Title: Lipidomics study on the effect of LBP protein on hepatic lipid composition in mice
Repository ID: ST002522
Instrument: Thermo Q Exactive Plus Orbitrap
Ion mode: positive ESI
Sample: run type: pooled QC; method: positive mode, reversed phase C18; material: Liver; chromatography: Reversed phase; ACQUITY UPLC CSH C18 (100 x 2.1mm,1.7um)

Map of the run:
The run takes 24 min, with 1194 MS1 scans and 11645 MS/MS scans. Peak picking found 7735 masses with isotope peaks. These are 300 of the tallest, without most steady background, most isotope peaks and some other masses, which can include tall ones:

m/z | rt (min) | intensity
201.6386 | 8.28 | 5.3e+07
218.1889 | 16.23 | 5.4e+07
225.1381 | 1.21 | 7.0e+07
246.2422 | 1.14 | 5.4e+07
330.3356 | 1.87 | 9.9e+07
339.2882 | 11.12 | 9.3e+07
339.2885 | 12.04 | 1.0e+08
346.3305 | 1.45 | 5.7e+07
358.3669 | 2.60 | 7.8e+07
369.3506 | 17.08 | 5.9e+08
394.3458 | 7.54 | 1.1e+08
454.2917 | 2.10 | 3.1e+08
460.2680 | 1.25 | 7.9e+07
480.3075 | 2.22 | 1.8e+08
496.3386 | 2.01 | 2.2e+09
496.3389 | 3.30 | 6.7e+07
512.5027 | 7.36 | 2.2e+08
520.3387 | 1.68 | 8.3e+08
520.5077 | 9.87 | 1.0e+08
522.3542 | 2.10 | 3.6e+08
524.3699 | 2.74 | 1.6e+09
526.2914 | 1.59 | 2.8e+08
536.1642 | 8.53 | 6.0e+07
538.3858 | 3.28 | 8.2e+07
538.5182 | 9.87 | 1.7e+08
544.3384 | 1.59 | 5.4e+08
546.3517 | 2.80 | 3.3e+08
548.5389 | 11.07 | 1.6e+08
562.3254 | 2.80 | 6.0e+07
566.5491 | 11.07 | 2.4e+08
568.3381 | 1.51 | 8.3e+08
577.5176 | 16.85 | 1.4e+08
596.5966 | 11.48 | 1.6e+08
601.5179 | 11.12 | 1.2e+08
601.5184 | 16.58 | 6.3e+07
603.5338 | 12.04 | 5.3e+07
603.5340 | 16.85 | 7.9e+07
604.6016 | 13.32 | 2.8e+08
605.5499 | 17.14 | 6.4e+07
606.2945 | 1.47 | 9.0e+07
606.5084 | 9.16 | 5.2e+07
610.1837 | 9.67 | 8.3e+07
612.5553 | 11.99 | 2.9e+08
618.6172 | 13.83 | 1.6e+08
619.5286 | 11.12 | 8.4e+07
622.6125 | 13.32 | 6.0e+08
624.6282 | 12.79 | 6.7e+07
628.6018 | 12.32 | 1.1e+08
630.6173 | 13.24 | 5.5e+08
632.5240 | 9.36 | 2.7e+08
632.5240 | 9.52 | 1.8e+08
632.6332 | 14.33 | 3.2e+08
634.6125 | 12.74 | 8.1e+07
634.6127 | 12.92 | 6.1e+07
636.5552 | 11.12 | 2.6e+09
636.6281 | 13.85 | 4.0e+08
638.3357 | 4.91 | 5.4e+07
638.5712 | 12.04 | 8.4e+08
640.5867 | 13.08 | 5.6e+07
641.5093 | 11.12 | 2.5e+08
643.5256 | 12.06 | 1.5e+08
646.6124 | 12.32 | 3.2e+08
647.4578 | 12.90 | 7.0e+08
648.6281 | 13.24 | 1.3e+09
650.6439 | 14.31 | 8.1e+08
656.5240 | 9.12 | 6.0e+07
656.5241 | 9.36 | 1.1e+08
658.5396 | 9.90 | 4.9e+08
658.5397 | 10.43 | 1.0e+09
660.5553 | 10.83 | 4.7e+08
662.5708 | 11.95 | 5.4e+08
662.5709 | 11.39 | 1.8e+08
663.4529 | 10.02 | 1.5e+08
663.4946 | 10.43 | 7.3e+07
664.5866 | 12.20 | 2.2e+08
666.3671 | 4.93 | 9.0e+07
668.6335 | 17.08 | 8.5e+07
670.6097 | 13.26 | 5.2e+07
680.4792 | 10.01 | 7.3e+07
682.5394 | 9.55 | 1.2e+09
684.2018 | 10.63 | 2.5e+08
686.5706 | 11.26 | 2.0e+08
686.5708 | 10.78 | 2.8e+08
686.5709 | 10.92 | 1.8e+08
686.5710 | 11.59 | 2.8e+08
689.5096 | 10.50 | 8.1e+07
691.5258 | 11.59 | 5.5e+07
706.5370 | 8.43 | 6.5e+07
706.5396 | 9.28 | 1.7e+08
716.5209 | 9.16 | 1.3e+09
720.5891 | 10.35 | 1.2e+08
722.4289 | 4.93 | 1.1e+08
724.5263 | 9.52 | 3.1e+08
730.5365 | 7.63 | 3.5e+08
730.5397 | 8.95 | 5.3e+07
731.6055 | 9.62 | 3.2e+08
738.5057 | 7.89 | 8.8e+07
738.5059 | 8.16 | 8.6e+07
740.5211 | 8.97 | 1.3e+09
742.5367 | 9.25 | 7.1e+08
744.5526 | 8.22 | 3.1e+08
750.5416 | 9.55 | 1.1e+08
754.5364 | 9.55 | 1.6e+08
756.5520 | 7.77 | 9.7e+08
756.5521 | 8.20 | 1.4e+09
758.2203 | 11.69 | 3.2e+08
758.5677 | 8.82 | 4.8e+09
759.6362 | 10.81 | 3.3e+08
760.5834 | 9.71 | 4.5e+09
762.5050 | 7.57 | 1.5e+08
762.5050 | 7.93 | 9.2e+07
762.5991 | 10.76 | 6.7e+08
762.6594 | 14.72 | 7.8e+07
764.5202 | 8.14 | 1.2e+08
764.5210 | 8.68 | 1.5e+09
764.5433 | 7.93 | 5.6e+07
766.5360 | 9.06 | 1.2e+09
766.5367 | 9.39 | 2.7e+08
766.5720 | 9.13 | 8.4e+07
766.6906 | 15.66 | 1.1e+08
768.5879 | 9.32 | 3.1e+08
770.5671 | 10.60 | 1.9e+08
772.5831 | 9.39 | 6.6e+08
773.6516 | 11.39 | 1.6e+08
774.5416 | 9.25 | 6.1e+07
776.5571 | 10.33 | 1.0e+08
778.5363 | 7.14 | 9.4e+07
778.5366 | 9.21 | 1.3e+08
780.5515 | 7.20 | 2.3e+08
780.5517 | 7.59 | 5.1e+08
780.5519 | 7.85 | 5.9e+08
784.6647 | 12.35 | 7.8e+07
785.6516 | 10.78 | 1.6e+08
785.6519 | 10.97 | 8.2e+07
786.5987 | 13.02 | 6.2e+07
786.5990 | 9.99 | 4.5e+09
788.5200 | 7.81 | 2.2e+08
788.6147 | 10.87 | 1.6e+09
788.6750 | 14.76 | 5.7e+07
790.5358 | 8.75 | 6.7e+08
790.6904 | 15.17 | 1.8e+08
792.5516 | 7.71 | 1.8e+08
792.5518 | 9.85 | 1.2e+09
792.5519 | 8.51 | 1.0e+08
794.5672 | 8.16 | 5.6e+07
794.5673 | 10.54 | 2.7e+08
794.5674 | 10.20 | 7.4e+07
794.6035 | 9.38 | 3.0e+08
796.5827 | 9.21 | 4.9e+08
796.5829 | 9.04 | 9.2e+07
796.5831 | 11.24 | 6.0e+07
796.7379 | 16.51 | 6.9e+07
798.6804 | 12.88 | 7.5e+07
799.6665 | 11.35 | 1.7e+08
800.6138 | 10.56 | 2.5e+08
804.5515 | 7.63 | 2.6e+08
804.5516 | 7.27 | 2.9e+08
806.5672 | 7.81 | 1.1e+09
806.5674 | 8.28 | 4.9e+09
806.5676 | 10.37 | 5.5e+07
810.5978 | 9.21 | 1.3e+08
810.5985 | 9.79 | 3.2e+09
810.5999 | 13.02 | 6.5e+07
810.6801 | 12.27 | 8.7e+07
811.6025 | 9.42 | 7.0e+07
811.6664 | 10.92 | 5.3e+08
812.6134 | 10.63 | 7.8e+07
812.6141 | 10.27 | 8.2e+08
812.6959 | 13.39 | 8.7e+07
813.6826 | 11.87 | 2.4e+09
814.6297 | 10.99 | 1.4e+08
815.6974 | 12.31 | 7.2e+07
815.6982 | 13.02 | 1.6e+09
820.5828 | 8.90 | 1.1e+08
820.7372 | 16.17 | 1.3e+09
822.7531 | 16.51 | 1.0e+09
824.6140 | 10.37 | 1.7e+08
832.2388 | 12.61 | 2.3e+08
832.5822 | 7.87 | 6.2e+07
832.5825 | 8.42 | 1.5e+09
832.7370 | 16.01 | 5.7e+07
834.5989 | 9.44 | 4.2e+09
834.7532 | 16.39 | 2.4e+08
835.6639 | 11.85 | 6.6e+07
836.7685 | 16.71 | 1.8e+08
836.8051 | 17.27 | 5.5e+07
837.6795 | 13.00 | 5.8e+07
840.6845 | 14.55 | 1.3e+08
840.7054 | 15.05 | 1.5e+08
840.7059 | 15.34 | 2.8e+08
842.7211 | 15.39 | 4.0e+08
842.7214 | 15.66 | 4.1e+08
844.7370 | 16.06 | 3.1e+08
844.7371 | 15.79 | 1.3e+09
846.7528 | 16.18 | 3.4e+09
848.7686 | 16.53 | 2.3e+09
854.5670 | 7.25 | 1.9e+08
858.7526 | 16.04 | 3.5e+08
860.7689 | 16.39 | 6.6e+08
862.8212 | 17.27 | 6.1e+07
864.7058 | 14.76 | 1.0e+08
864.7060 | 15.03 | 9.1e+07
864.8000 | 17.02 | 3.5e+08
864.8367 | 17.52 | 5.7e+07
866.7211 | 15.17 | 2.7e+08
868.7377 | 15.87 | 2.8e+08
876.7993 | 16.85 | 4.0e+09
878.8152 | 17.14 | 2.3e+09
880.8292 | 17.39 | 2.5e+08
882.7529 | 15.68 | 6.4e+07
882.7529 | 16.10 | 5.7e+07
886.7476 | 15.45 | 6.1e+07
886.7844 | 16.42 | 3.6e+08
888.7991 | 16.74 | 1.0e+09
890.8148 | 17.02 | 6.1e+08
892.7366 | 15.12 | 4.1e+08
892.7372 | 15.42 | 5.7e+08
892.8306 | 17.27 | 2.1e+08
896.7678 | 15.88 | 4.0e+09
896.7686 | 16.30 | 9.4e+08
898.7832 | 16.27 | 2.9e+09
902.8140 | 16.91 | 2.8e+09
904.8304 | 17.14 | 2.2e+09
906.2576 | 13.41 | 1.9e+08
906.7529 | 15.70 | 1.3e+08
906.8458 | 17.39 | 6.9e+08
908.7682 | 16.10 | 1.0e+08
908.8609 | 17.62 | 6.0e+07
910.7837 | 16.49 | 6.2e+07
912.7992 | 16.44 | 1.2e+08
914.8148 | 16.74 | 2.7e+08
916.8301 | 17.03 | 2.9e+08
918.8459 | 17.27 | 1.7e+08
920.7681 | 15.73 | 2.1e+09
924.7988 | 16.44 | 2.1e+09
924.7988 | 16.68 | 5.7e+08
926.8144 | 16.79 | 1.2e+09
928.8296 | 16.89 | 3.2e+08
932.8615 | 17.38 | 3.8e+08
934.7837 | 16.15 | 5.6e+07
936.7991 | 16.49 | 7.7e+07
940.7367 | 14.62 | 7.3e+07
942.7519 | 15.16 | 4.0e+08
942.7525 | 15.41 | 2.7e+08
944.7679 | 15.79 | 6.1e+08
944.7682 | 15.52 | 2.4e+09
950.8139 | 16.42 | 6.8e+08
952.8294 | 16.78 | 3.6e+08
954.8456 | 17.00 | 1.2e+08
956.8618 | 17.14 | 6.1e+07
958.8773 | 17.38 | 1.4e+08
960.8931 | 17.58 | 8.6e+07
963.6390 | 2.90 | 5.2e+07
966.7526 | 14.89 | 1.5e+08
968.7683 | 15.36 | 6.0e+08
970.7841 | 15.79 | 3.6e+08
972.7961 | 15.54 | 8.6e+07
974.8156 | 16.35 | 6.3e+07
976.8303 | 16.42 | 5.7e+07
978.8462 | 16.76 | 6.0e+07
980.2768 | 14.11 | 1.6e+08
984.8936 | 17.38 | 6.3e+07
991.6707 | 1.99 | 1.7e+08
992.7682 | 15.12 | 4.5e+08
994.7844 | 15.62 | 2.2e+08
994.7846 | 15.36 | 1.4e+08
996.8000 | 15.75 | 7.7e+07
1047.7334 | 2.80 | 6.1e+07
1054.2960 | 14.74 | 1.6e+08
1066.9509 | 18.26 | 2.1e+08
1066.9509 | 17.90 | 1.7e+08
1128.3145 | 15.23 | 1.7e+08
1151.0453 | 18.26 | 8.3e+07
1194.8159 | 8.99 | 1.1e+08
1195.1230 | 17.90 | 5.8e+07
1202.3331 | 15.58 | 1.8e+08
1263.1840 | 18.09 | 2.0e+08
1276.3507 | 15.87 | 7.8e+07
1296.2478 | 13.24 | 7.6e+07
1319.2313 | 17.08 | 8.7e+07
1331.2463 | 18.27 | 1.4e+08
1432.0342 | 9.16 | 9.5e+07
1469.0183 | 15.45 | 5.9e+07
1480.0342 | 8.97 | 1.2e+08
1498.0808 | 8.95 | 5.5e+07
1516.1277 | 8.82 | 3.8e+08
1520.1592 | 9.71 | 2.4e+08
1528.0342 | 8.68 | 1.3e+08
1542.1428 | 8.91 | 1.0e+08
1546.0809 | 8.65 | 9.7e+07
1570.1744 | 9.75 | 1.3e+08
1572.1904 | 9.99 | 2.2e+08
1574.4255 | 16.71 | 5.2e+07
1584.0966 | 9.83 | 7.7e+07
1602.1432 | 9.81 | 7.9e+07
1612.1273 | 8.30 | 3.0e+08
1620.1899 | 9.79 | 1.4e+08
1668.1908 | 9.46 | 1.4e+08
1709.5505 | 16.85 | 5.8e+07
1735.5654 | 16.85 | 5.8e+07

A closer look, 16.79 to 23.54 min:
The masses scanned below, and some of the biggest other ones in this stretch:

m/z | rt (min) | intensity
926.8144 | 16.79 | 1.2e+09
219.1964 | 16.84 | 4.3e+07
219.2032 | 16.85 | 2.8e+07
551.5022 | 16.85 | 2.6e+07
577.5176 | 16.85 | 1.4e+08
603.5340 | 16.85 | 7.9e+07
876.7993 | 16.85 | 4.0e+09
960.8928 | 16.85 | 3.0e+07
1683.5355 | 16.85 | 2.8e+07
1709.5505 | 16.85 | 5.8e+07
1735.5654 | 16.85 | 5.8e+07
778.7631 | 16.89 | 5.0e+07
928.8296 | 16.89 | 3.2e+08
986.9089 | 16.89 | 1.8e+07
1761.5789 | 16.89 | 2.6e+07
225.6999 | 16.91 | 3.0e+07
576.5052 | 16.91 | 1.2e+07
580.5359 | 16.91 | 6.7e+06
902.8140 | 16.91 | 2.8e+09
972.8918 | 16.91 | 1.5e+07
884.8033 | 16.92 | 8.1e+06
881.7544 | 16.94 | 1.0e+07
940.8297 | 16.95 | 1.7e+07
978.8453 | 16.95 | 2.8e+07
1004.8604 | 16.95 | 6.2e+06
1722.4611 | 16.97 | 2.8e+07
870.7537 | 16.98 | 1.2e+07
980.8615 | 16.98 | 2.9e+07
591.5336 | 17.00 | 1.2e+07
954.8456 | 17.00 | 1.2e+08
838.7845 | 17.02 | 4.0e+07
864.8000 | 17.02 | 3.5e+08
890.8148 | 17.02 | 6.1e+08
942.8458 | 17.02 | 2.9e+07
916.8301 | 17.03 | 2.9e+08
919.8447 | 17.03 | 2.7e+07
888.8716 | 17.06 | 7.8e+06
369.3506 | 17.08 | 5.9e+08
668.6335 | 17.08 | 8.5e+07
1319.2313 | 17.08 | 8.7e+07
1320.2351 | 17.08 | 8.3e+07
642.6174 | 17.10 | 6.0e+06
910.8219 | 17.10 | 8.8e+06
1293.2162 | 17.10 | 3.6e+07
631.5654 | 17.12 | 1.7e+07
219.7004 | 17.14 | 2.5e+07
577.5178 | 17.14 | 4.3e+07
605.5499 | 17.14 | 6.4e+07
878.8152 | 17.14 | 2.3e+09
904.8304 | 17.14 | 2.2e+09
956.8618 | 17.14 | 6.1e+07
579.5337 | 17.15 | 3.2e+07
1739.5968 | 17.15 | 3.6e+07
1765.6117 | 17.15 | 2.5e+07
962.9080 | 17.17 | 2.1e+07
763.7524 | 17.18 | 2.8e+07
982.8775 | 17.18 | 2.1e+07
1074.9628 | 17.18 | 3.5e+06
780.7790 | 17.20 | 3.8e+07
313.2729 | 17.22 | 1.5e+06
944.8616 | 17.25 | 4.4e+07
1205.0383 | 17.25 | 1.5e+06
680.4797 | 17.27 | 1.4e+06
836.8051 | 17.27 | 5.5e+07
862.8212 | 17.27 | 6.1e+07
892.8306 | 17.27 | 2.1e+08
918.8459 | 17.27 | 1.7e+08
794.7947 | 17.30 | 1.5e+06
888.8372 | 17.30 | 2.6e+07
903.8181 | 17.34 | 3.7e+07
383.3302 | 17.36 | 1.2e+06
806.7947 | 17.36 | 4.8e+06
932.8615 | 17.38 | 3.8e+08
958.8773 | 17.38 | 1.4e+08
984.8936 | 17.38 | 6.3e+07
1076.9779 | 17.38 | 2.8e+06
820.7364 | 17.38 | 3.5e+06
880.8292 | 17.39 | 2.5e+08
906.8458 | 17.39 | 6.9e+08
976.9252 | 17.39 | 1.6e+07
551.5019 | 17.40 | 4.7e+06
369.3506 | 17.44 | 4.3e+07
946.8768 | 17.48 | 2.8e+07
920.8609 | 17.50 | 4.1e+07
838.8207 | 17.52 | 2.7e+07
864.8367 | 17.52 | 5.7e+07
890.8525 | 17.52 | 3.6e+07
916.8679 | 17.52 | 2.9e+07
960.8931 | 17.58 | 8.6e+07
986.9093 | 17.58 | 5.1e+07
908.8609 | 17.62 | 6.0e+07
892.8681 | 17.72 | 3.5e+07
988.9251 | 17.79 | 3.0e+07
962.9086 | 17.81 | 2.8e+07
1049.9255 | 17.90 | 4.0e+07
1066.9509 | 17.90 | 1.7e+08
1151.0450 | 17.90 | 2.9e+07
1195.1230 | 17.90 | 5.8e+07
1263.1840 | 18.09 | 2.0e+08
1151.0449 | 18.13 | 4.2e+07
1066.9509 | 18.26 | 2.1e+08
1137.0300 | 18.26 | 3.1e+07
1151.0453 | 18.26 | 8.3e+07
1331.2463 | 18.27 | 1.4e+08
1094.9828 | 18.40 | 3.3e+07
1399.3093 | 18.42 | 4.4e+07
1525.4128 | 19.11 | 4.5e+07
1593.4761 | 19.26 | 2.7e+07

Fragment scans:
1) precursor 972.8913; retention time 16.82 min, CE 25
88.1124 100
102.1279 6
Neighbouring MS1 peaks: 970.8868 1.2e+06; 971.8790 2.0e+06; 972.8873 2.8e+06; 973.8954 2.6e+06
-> Best ion formula, uncertain: C62H118NO6+.

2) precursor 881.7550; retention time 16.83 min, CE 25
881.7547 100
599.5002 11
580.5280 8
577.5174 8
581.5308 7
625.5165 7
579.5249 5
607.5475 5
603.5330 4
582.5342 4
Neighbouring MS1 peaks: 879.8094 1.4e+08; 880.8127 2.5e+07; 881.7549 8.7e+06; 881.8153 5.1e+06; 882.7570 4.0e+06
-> Likely formula C55H102O6 ([M+Na]+, ion C55H102NaO6+). Class: Glycerolipids.
Annotated peaks:
- m/z 581.5308 C40H69O2+
- m/z 599.5002 C37H68NaO4+
- m/z 625.5165 C39H70NaO4+
- m/z 881.7547 C55H102NaO6+ precursor

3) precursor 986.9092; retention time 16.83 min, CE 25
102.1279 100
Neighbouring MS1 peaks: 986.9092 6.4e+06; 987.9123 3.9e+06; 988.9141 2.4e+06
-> Best ion formula, uncertain: C63H120NO6+. This scan alone may not settle the call.

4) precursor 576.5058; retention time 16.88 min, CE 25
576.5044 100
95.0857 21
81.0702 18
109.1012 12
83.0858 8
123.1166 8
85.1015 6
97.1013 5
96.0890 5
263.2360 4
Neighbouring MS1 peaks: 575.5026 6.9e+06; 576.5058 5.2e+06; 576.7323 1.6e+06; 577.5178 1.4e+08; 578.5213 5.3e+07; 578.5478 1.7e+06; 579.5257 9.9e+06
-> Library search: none. No confident formula. Low-mass fragments fit 123.1166 C9H15+, 109.1012 C8H13+, 97.1013 C7H13+, 95.0857 C7H11+, 85.1015 C6H13+, 83.0858 C6H11+, 81.0702 C6H9+.

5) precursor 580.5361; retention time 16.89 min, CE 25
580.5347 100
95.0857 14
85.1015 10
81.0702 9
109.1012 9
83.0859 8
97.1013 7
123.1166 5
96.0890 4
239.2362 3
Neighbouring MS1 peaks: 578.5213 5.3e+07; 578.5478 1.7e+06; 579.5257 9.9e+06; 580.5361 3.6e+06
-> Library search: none. No confident formula. Low-mass fragments fit 123.1166 C9H15+, 109.1012 C8H13+, 97.1013 C7H13+, 95.0857 C7H11+, 85.1015 C6H13+, 83.0859 C6H11+, 81.0702 C6H9+.

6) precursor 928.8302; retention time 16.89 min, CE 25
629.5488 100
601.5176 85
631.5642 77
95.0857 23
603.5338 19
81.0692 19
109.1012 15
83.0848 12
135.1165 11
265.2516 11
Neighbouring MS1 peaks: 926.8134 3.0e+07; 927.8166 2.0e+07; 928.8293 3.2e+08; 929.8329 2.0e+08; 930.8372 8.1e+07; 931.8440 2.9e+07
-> Level 3: TG 56:4 | C59H106O6 | [M+NH4]+.
Annotated peaks:
- m/z 81.0692 C6H9+
- m/z 83.0848 C6H11+
- m/z 95.0857 C7H11+
- m/z 109.1012 C8H13+
- m/z 135.1165 C10H15+
- m/z 601.5176 C39H69O4+
- m/z 603.5338 C39H71O4+
- m/z 629.5488 C41H73O4+
- m/z 631.5642 C41H75O4+

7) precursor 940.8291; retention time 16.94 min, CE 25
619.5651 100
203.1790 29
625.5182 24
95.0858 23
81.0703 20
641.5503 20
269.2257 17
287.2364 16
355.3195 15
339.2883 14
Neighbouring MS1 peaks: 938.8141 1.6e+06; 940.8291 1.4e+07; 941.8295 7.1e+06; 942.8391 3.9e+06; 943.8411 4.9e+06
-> Level 3: TG 57:5 | C60H106O6 | [M+NH4]+.
Annotated peaks:
- m/z 81.0703 C6H9+
- m/z 95.0858 C7H11+
- m/z 203.1790 C15H23+
- m/z 269.2257 C20H29+
- m/z 287.2364 C20H31O+
- m/z 619.5651 C40H75O4+
- m/z 625.5182 C41H69O4+
- m/z 641.5503 C42H73O4+

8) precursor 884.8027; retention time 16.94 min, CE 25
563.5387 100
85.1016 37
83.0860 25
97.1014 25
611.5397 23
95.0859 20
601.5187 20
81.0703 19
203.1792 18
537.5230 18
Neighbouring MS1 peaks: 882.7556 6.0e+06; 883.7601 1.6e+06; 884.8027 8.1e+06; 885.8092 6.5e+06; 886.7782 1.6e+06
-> Best ion formula, uncertain: C57H106NO5+.
Annotated peaks:
- m/z 81.0703 C6H9+
- m/z 83.0860 C6H11+
- m/z 85.1016 C6H13+
- m/z 95.0859 C7H11+
- m/z 97.1014 C7H13+
- m/z 203.1792 C15H23+
- m/z 537.5230 C35H69O3+
- m/z 563.5387 C37H71O3+
- m/z 601.5187 C39H69O4+
- m/z 611.5397 C41H71O3+

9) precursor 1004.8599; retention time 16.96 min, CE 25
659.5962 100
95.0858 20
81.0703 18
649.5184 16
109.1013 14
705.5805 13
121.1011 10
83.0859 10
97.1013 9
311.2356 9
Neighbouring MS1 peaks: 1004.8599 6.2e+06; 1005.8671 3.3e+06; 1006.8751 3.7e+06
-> Level 3: TG 62:8 | C65H110O6 | [M+NH4]+.
Annotated peaks:
- m/z 81.0703 C6H9+
- m/z 83.0859 C6H11+
- m/z 95.0858 C7H11+
- m/z 97.1013 C7H13+
- m/z 109.1013 C8H13+
- m/z 121.1011 C9H13+
- m/z 649.5184 C43H69O4+
- m/z 659.5962 C43H79O4+
- m/z 705.5805 C47H77O4+

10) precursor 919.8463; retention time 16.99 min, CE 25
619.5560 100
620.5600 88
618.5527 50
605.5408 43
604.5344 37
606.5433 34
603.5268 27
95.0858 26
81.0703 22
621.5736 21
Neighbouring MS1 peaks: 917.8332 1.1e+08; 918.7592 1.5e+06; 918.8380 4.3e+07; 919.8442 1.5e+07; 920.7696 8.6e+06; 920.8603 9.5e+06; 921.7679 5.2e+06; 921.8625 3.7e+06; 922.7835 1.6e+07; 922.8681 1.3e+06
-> Composition C57H111N2O6+; not identified further. This ion alone may not settle the call.
Annotated peaks:
- m/z 81.0703 C6H9+
- m/z 95.0858 C7H11+
- m/z 605.5408 C38H71NO4+•
- m/z 619.5560 C39H73NO4+•
- m/z 620.5600 C39H74NO4+

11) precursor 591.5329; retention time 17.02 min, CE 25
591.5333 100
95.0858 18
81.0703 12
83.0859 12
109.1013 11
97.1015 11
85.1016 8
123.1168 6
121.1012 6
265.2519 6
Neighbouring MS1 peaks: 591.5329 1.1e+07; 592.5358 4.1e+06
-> Composition C38H71O4+; not identified further. Class: Glycerolipids.
Annotated peaks:
- m/z 81.0703 C6H9+
- m/z 83.0859 C6H11+
- m/z 85.1016 C6H13+
- m/z 95.0858 C7H11+
- m/z 97.1015 C7H13+
- m/z 109.1013 C8H13+
- m/z 121.1012 C9H13+
- m/z 123.1168 C9H15+
- m/z 265.2519 C18H33O+
- m/z 591.5333 C38H71O4+ precursor

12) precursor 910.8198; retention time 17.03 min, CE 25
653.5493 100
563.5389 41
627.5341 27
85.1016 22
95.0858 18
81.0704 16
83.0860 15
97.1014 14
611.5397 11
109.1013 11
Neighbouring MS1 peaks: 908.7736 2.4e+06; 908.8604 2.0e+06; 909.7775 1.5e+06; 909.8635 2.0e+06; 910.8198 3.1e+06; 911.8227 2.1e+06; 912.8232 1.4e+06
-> Likely formula C59H104O5 ([M+NH4]+, ion C59H108NO5+). Class: Glycerolipids.
Annotated peaks:
- m/z 81.0704 C6H9+
- m/z 83.0860 C6H11+
- m/z 85.1016 C6H13+
- m/z 95.0858 C7H11+
- m/z 97.1014 C7H13+
- m/z 109.1013 C8H13+
- m/z 563.5389 C37H71O3+
- m/z 611.5397 C41H71O3+
- m/z 627.5341 C41H71O4+
- m/z 653.5493 C43H73O4+

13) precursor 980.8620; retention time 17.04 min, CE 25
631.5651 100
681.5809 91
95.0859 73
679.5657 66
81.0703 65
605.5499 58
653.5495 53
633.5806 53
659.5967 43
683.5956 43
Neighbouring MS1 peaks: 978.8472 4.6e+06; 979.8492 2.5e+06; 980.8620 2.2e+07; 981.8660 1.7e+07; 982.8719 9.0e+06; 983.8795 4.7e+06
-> triacylglycerol; TG 60:6; C63H110O6; [M+NH4]+.
Annotated peaks:
- m/z 81.0703 C6H9+
- m/z 95.0859 C7H11+
- m/z 605.5499 C39H73O4+
- m/z 631.5651 C41H75O4+
- m/z 633.5806 C41H77O4+
- m/z 653.5495 C43H73O4+
- m/z 659.5967 C43H79O4+
- m/z 679.5657 C45H75O4+
- m/z 681.5809 C45H77O4+
- m/z 683.5956 C45H79O4+

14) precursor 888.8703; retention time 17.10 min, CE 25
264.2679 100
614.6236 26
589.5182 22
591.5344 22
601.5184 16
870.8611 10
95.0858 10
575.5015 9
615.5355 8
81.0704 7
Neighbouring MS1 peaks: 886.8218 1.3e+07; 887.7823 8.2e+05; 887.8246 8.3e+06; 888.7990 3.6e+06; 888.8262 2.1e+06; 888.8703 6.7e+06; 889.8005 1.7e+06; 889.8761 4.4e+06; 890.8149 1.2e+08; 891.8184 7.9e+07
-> Likely formula C58H113NO4 ([M+H]+, ion C58H114NO4+). Class: Fatty Acyls.
Annotated peaks:
- m/z 81.0704 C6H9+
- m/z 95.0858 C7H11+
- m/z 264.2679 C18H34N+
- m/z 591.5344 C38H71O4+
- m/z 614.6236 C42H80NO+
Candidates for C58H113NO4 [M+H]+, with the chance of each:
- CCCCCCCCCCCCCC=CC(O)C(COC(=O)CCCCCCCCCCCCCCC)NC(=O)CCCCCCCCCCCCCCCCCCCCCCC (in silico) (20%)
- something else (80%)

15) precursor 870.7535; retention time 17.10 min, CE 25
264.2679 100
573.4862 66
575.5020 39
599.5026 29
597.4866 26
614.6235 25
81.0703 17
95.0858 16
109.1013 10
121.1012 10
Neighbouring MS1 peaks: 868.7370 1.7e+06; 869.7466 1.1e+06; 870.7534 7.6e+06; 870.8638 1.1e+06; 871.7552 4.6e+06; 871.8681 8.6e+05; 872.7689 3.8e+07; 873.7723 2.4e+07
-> Composition C55H100NO6+; not identified further.
Annotated peaks:
- m/z 81.0703 C6H9+
- m/z 95.0858 C7H11+
- m/z 109.1013 C8H13+
- m/z 121.1012 C9H13+
- m/z 264.2679 C18H34N+
- m/z 573.4862 C37H65O4+
- m/z 575.5020 C37H67O4+
- m/z 597.4866 C39H65O4+
- m/z 599.5026 C39H67O4+
- m/z 614.6235 C42H80NO+

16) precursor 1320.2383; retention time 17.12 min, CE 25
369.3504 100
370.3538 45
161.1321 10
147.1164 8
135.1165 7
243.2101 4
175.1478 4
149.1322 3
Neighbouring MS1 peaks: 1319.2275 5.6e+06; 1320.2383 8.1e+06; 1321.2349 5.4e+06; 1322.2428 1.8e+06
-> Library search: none. No confident formula. Low-mass fragments fit 161.1321 C12H17+, 147.1164 C11H15+, 135.1165 C10H15+.

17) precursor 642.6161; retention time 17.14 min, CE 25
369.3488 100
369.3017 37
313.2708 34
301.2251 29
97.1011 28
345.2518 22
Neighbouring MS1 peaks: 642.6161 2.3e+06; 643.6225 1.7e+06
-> Best ion formula, uncertain: C43H80NO2+.

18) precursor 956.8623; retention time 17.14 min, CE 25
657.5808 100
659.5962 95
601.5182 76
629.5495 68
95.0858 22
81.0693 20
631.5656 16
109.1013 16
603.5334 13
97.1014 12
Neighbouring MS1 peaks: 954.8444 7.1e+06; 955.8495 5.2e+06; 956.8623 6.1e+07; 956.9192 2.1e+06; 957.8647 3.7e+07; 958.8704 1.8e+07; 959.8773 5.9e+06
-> [M+NH4]+ of TG 58:4, C61H110O6 (rule-based lipid annotation).
Annotated peaks:
- m/z 81.0693 C6H9+
- m/z 95.0858 C7H11+
- m/z 97.1014 C7H13+
- m/z 109.1013 C8H13+
- m/z 601.5182 C39H69O4+
- m/z 603.5334 C39H71O4+
- m/z 629.5495 C41H73O4+
- m/z 631.5656 C41H75O4+
- m/z 657.5808 C43H77O4+
- m/z 659.5962 C43H79O4+

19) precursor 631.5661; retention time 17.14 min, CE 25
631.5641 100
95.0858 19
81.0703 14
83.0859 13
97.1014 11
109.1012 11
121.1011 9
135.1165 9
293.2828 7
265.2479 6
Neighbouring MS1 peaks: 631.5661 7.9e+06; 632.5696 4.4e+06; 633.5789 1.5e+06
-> Comes out with scan 18, which has this ion among its fragments, so it may be a piece formed before the scan. From this scan alone: Composition C41H75O4+; not identified further. Class: Glycerolipids. This scan alone may not settle the call.
Annotated peaks:
- m/z 81.0703 C6H9+
- m/z 83.0859 C6H11+
- m/z 95.0858 C7H11+
- m/z 97.1014 C7H13+
- m/z 109.1012 C8H13+
- m/z 121.1011 C9H13+
- m/z 135.1165 C10H15+
- m/z 631.5641 C41H75O4+ precursor

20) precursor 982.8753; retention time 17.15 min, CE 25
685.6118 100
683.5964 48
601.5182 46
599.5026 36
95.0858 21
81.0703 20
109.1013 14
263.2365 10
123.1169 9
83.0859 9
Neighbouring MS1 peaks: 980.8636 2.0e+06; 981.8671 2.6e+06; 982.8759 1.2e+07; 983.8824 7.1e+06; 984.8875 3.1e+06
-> triacylglycerol; TG 60:5; C63H112O6; [M+NH4]+.
Annotated peaks:
- m/z 81.0703 C6H9+
- m/z 83.0859 C6H11+
- m/z 95.0858 C7H11+
- m/z 109.1013 C8H13+
- m/z 123.1169 C9H15+
- m/z 263.2365 C18H31O+
- m/z 599.5026 C39H67O4+
- m/z 601.5182 C39H69O4+
- m/z 683.5964 C45H79O4+
- m/z 685.6118 C45H81O4+

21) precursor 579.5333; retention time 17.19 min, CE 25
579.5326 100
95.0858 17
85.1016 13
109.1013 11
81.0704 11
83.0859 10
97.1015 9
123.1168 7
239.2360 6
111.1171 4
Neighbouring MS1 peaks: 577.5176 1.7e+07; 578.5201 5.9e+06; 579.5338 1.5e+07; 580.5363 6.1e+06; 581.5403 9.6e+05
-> Likely formula C37H72O5 ([M+H-H2O]+, ion C37H71O4+). Class: Glycerolipids.
Annotated peaks:
- m/z 81.0704 C6H9+
- m/z 83.0859 C6H11+
- m/z 85.1016 C6H13+
- m/z 95.0858 C7H11+
- m/z 97.1015 C7H13+
- m/z 109.1013 C8H13+
- m/z 111.1171 C8H15+
- m/z 123.1168 C9H15+
- m/z 579.5326 C37H71O4+ precursor

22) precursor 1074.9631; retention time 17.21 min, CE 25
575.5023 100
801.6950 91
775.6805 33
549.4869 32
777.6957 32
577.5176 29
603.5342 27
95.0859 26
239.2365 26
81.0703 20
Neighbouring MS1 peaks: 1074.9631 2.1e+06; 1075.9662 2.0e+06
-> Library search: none. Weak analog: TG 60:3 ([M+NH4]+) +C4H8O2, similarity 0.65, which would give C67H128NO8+. No confident formula. Low-mass fragments fit 95.0859 C7H11+, 81.0703 C6H9+.

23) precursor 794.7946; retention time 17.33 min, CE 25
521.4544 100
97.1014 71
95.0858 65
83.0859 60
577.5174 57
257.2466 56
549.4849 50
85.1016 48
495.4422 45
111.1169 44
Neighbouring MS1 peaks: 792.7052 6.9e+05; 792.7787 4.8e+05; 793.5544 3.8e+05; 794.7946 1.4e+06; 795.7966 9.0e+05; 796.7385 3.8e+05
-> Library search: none. No confident formula. Low-mass fragments fit 111.1169 C8H15+, 97.1014 C7H13+, 95.0858 C7H11+, 85.1016 C6H13+, 83.0859 C6H11+.

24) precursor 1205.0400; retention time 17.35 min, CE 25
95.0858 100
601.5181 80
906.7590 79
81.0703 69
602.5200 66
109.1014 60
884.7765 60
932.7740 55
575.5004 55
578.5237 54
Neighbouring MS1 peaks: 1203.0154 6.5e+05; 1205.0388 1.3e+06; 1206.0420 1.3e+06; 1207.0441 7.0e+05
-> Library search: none. No confident formula. Low-mass fragments fit 109.1014 C8H13+, 95.0858 C7H11+, 81.0703 C6H9+.

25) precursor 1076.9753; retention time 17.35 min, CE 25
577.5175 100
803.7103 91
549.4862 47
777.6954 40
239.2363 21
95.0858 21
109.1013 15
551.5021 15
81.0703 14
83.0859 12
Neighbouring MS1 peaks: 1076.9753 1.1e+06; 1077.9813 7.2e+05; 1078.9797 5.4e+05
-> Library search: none. No confident formula. Low-mass fragments fit 109.1013 C8H13+, 95.0858 C7H11+, 83.0859 C6H11+, 81.0703 C6H9+.

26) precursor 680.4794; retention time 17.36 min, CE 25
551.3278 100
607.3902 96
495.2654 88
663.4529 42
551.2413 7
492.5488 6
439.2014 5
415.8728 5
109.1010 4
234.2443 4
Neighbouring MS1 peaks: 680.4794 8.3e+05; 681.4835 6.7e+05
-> Likely Tris(2,4-di-tert-butylphenyl)phosphate, CC(C)(C)c1ccc(OP(=O)(Oc2ccc(C(C)(C)C)cc2C(C)(C)C)Oc2ccc(C(C)(C)C)cc2C(C)(C)C)c(C(C)(C)C)c1 or a close isomer (C42H63O4P, [M+NH4]+). Class: Organic phosphoric acids and derivatives.
Annotated peaks:
- m/z 109.1010 C8H13+
- m/z 495.2654 C30H40O4P+
- m/z 551.3278 C34H48O4P+
- m/z 607.3902 C38H56O4P+ (C4H11N lost)
- m/z 663.4529 C42H64O4P+ (NH3 lost)
Candidates for C42H63O4P [M+NH4]+, with the chance of each:
- Tris(2,4-di-tert-butylphenyl)phosphate, CC(C)(C)c1ccc(OP(=O)(Oc2ccc(C(C)(C)C)cc2C(C)(C)C)Oc2ccc(C(C)(C)C)cc2C(C)(C)C)c(C(C)(C)C)c1 (36%)
- tris(3,5-ditert-butylphenyl) phosphate, CC(C)(C)c1cc(OP(=O)(Oc2cc(C(C)(C)C)cc(C(C)(C)C)c2)Oc2cc(C(C)(C)C)cc(C(C)(C)C)c2)cc(C(C)(C)C)c1 (4%)
- something else (60%)

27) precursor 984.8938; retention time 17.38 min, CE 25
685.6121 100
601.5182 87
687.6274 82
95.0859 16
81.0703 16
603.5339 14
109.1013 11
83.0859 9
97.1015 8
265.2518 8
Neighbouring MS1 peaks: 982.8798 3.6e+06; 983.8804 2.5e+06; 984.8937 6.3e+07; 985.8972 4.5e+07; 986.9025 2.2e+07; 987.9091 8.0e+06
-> triacylglycerol; TG 60:4; C63H114O6; [M+NH4]+.
Annotated peaks:
- m/z 81.0703 C6H9+
- m/z 83.0859 C6H11+
- m/z 95.0859 C7H11+
- m/z 97.1015 C7H13+
- m/z 109.1013 C8H13+
- m/z 601.5182 C39H69O4+
- m/z 603.5339 C39H71O4+
- m/z 685.6121 C45H81O4+
- m/z 687.6274 C45H83O4+

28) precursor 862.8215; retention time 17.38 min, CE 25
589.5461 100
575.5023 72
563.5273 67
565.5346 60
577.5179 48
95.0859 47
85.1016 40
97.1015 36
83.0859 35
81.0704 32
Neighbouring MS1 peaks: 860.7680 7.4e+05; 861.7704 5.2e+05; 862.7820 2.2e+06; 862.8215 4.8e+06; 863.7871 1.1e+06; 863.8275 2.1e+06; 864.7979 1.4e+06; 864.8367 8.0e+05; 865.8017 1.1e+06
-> Composition C55H108NO5+; not identified further. Class: Glycerolipids. This scan alone may not settle the call.
Annotated peaks:
- m/z 81.0704 C6H9+
- m/z 83.0859 C6H11+
- m/z 85.1016 C6H13+
- m/z 95.0859 C7H11+
- m/z 97.1015 C7H13+
- m/z 577.5179 C37H69O4+
- m/z 589.5461 C38H71NO3+•

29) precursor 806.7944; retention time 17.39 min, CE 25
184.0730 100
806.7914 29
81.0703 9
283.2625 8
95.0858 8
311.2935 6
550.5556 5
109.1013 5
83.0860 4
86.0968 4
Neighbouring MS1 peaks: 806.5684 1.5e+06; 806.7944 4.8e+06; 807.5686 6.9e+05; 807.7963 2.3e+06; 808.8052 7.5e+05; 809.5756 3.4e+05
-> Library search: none. No confident formula. Low-mass fragments fit 95.0858 C7H11+, 81.0703 C6H9+.

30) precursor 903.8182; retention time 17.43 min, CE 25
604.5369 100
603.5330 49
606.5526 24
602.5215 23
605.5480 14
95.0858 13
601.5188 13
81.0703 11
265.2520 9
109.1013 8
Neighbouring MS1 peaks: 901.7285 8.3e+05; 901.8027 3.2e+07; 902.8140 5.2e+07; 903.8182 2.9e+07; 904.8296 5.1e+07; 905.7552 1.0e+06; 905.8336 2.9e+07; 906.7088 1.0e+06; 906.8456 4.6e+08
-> Composition C57H108NO6+; not identified further. The selected precursor is its M+1 isotope peak.

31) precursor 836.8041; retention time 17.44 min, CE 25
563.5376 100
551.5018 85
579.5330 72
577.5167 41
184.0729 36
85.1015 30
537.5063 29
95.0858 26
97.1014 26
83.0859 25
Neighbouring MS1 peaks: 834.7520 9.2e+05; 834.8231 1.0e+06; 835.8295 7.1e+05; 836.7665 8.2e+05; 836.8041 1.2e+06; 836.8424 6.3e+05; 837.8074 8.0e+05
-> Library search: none. No confident formula. Low-mass fragments fit 97.1014 C7H13+, 95.0858 C7H11+, 85.1015 C6H13+, 83.0859 C6H11+. The spectrum may be mixed.

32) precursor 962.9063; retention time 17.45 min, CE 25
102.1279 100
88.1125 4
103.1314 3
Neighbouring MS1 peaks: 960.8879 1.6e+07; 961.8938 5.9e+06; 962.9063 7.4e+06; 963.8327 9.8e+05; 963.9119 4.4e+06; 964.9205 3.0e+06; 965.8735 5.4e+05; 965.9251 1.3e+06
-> Best ion formula, uncertain: C61H120NO6+.

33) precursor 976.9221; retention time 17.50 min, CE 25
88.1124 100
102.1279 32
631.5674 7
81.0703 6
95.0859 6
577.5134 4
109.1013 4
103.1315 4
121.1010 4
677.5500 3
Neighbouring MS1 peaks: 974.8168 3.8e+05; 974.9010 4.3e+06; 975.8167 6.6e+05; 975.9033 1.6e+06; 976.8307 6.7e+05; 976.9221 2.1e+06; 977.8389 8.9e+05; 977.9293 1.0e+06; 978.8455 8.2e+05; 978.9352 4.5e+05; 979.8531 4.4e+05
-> Best ion formula, uncertain: C62H122NO6+. This scan alone may not settle the call.
Annotated peaks:
- m/z 81.0703 C6H9+
- m/z 95.0859 C7H11+
- m/z 109.1013 C8H13+

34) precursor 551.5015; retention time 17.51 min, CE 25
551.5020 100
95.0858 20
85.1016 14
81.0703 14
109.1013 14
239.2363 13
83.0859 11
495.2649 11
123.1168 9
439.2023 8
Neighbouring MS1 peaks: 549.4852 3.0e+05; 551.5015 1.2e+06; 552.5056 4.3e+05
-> Best ion formula, uncertain: C35H67O4+.
Annotated peaks:
- m/z 81.0703 C6H9+
- m/z 83.0859 C6H11+
- m/z 85.1016 C6H13+
- m/z 95.0858 C7H11+
- m/z 109.1013 C8H13+
- m/z 123.1168 C9H15+
- m/z 239.2363 C16H31O+
- m/z 551.5020 C35H67O4+ precursor

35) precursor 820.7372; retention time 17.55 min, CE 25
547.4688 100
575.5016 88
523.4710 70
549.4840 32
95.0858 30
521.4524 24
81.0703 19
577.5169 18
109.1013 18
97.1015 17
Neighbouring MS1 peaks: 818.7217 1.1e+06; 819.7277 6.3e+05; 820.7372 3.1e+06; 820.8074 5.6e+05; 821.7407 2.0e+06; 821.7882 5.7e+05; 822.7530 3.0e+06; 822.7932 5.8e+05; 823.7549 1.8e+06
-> Composition C51H98NO6+; not identified further.

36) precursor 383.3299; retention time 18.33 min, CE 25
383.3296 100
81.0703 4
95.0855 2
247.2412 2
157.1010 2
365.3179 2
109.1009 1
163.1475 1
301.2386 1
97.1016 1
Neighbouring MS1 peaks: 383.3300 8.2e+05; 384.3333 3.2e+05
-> Likely formula C27H42O ([M+H]+, ion C27H43O+). Class: Steroids and steroid derivatives.
Annotated peaks:
- m/z 81.0703 C6H9+
- m/z 95.0855 C7H11+
- m/z 97.1016 C7H13+
- m/z 109.1009 C8H13+
- m/z 157.1010 C12H13+
- m/z 163.1475 C12H19+
- m/z 383.3296 C27H43O+ precursor
Candidates, with the chance of each:
- 3,5-cholestadien-7-one, CC(C)CCCC(C)C1CCC2C3C(=O)C=C4C=CCCC4(C)C3CCC12C as [M+H]+ (51%)
- CC(C)CCCC(C)C1CCC2C3=CC=C4CC(=O)CCC4(C)C3CCC21C as [M+H]+ (13%)
- 7-Oxocholesterol, CC(C)CCCC(C)C1CCC2C3C(=O)C=C4CC(O)CCC4(C)C3CCC12C as [M+H-H2O]+ (4%)
- CC(C)CCCC(C)C1CCC2C3C(C=O)=C4C=CCCC4(C)C3CCC12C as [M+H]+ (4%)
- something else (28%)

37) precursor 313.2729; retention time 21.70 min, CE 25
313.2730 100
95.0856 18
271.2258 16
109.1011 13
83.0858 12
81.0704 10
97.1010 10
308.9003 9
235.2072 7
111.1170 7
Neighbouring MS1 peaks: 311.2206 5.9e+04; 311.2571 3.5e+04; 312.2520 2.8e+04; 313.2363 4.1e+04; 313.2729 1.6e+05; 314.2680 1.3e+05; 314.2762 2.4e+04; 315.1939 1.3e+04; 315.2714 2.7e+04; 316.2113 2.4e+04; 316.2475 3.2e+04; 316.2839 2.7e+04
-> Composition C19H37O3+; not identified further. Class: Glycerolipids. May be an in-source fragment.
Annotated peaks:
- m/z 81.0704 C6H9+
- m/z 83.0858 C6H11+
- m/z 95.0856 C7H11+
- m/z 97.1010 C7H13+
- m/z 109.1011 C8H13+
- m/z 111.1170 C8H15+
- m/z 313.2730 C19H37O3+ precursor

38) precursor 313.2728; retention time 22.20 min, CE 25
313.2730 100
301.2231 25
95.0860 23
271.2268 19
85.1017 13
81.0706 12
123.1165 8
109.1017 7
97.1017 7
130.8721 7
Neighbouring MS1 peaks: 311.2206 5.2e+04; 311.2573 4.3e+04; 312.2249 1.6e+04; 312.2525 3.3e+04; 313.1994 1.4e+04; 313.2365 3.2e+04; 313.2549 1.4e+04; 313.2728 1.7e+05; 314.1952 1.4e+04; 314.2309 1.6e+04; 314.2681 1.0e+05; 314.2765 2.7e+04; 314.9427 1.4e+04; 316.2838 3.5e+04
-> Composition C19H37O3+; not identified further. Class: Glycerolipids. May be an in-source fragment.
Annotated peaks:
- m/z 81.0706 C6H9+
- m/z 85.1017 C6H13+
- m/z 95.0860 C7H11+
- m/z 97.1017 C7H13+
- m/z 109.1017 C8H13+
- m/z 123.1165 C9H15+
- m/z 271.2268 C16H31O3+ (C3H6 lost)
- m/z 313.2730 C19H37O3+ precursor

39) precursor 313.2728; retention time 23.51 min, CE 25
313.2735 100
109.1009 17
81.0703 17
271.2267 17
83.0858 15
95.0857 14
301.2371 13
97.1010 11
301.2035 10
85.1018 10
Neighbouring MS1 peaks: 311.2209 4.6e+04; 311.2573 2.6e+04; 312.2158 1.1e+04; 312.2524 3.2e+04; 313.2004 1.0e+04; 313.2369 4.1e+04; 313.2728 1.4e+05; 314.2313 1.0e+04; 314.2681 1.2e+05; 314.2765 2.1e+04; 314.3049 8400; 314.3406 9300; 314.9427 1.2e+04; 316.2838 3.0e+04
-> Composition C19H37O3+; not identified further. Class: Glycerolipids. May be an in-source fragment.
Annotated peaks:
- m/z 81.0703 C6H9+
- m/z 83.0858 C6H11+
- m/z 85.1018 C6H13+
- m/z 95.0857 C7H11+
- m/z 97.1010 C7H13+
- m/z 109.1009 C8H13+
- m/z 271.2267 C16H31O3+ (C3H6 lost)
- m/z 313.2735 C19H37O3+ precursor

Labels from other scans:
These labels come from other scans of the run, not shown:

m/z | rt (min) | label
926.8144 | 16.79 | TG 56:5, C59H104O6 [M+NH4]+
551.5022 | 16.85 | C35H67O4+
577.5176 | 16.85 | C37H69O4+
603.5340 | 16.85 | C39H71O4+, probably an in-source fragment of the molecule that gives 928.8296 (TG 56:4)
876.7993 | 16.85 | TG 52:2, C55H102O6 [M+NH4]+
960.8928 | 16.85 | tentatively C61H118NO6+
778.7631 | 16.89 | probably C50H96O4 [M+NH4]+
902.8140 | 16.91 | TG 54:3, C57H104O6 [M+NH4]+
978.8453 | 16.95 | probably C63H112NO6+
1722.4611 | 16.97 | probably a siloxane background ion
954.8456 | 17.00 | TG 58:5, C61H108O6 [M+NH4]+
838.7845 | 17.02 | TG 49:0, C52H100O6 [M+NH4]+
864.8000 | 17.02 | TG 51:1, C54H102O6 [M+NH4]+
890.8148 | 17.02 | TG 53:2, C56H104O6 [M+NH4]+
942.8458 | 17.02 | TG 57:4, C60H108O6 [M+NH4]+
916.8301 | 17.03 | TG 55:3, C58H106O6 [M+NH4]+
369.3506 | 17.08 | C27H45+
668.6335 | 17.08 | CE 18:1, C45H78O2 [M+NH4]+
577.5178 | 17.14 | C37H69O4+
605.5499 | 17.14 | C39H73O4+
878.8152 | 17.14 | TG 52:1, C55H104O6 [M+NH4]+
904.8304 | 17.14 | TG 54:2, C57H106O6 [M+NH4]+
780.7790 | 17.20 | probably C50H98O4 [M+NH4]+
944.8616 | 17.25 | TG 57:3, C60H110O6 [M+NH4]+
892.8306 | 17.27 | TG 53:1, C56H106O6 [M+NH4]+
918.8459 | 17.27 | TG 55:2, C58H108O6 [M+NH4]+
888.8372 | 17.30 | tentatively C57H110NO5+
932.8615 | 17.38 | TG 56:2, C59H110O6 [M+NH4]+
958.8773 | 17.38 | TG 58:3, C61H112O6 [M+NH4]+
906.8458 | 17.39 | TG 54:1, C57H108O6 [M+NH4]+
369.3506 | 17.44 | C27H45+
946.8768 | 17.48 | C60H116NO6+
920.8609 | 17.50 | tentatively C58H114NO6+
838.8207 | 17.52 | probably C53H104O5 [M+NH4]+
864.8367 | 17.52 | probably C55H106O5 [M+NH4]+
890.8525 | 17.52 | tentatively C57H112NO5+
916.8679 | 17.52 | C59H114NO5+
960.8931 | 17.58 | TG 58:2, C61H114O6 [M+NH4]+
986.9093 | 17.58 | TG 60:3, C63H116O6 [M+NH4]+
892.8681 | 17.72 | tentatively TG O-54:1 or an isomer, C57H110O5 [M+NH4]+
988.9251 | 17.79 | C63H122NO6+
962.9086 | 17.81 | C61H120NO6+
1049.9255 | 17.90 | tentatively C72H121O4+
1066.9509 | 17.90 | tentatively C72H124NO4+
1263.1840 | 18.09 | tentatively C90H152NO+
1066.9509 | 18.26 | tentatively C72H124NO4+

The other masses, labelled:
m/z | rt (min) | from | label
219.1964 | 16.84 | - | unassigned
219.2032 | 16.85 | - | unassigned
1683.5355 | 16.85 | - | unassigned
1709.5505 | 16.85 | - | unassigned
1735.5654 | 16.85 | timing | probably [2M+NH4]+ of the molecule that gives 876.7993 (TG 52:2)
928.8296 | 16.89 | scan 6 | TG 56:4, C59H106O6 [M+NH4]+
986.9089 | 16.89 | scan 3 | tentatively C63H120NO6+
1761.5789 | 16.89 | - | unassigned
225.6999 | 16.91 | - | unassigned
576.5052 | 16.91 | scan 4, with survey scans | probably an isotope peak of 575.5017
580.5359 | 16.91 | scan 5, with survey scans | probably an isotope peak of 579.5327
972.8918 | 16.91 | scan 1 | tentatively C62H118NO6+
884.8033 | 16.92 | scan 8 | tentatively C57H106NO5+
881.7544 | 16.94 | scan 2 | probably C55H102O6 [M+Na]+
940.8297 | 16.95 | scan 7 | TG 57:5, C60H106O6 [M+NH4]+
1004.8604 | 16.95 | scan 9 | TG 62:8, C65H110O6 [M+NH4]+
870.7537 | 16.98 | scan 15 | C55H100NO6+
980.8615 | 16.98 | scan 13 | TG 60:6, C63H110O6 [M+NH4]+
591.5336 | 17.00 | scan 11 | C38H71O4+
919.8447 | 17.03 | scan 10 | probably C57H111N2O6+
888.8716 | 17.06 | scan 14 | probably C58H113NO4 [M+H]+
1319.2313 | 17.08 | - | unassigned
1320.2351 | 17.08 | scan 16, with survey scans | probably an isotope peak of 1319.2313
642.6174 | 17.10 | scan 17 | tentatively C43H80NO2+
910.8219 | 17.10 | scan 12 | probably C59H104O5 [M+NH4]+
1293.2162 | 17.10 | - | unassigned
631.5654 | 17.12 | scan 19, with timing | C41H75O4+, probably an in-source fragment of the molecule that gives 956.8618 (TG 58:4)
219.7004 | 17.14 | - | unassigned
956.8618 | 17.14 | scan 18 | TG 58:4, C61H110O6 [M+NH4]+
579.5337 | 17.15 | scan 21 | probably C37H72O5 [M+H-H2O]+
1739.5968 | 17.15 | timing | probably [2M+NH4]+ of the molecule that gives 878.8152 (TG 52:1)
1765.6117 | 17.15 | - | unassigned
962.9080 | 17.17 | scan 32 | tentatively C61H120NO6+
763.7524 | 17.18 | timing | probably [M+H]+ of the molecule that gives 780.7790 (C50H98O4)
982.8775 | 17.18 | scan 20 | TG 60:5, C63H112O6 [M+NH4]+
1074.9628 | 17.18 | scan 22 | unassigned
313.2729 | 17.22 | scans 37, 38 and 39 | C19H37O3+
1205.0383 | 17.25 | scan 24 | unassigned
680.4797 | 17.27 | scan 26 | likely Tris(2,4-di-tert-butylphenyl)phosphate or an isomer, C42H63O4P [M+NH4]+, usually a lab contaminant
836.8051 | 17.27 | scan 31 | unassigned
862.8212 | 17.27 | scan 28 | probably C55H108NO5+
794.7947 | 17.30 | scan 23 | unassigned
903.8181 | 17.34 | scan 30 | perhaps an isotope peak of C57H108NO6+
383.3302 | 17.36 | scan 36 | probably C27H42O [M+H]+
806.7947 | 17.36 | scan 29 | unassigned
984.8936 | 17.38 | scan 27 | TG 60:4, C63H114O6 [M+NH4]+
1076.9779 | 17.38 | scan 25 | unassigned
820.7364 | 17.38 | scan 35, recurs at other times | probably C51H98NO6+ (perhaps background, or a peak's tail)
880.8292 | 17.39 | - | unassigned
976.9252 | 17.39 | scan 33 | tentatively C62H122NO6+
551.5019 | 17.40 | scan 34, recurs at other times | tentatively C35H67O4+ (perhaps background, or a peak's tail)
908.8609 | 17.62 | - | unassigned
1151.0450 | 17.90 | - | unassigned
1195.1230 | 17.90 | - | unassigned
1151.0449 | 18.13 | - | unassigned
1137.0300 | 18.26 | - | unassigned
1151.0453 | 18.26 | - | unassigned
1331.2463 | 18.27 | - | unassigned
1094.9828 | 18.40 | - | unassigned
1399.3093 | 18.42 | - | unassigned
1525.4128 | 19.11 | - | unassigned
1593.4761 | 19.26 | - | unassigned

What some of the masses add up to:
- At 16.85 min, 2 masses probably come from one molecule, TG 52:2 (C55H102O6): 876.7993 [M+NH4]+ and 1735.5654 [2M+NH4]+.
- At 16.89 min, 2 masses probably come from one molecule, TG 56:4 (C59H106O6): 928.8296 [M+NH4]+ and 603.5340 fragment.
- At 17.14 min, 2 masses probably come from one molecule, TG 58:4 (C61H110O6): 956.8618 [M+NH4]+ and 631.5654 fragment.
- At 17.14 min, 2 masses probably come from one molecule, TG 52:1 (C55H104O6): 878.8152 [M+NH4]+ and 1739.5968 [2M+NH4]+.
- At 17.20 min, 2 masses probably come from one molecule, C50H98O4: 780.7790 [M+NH4]+ and 763.7524 [M+H]+.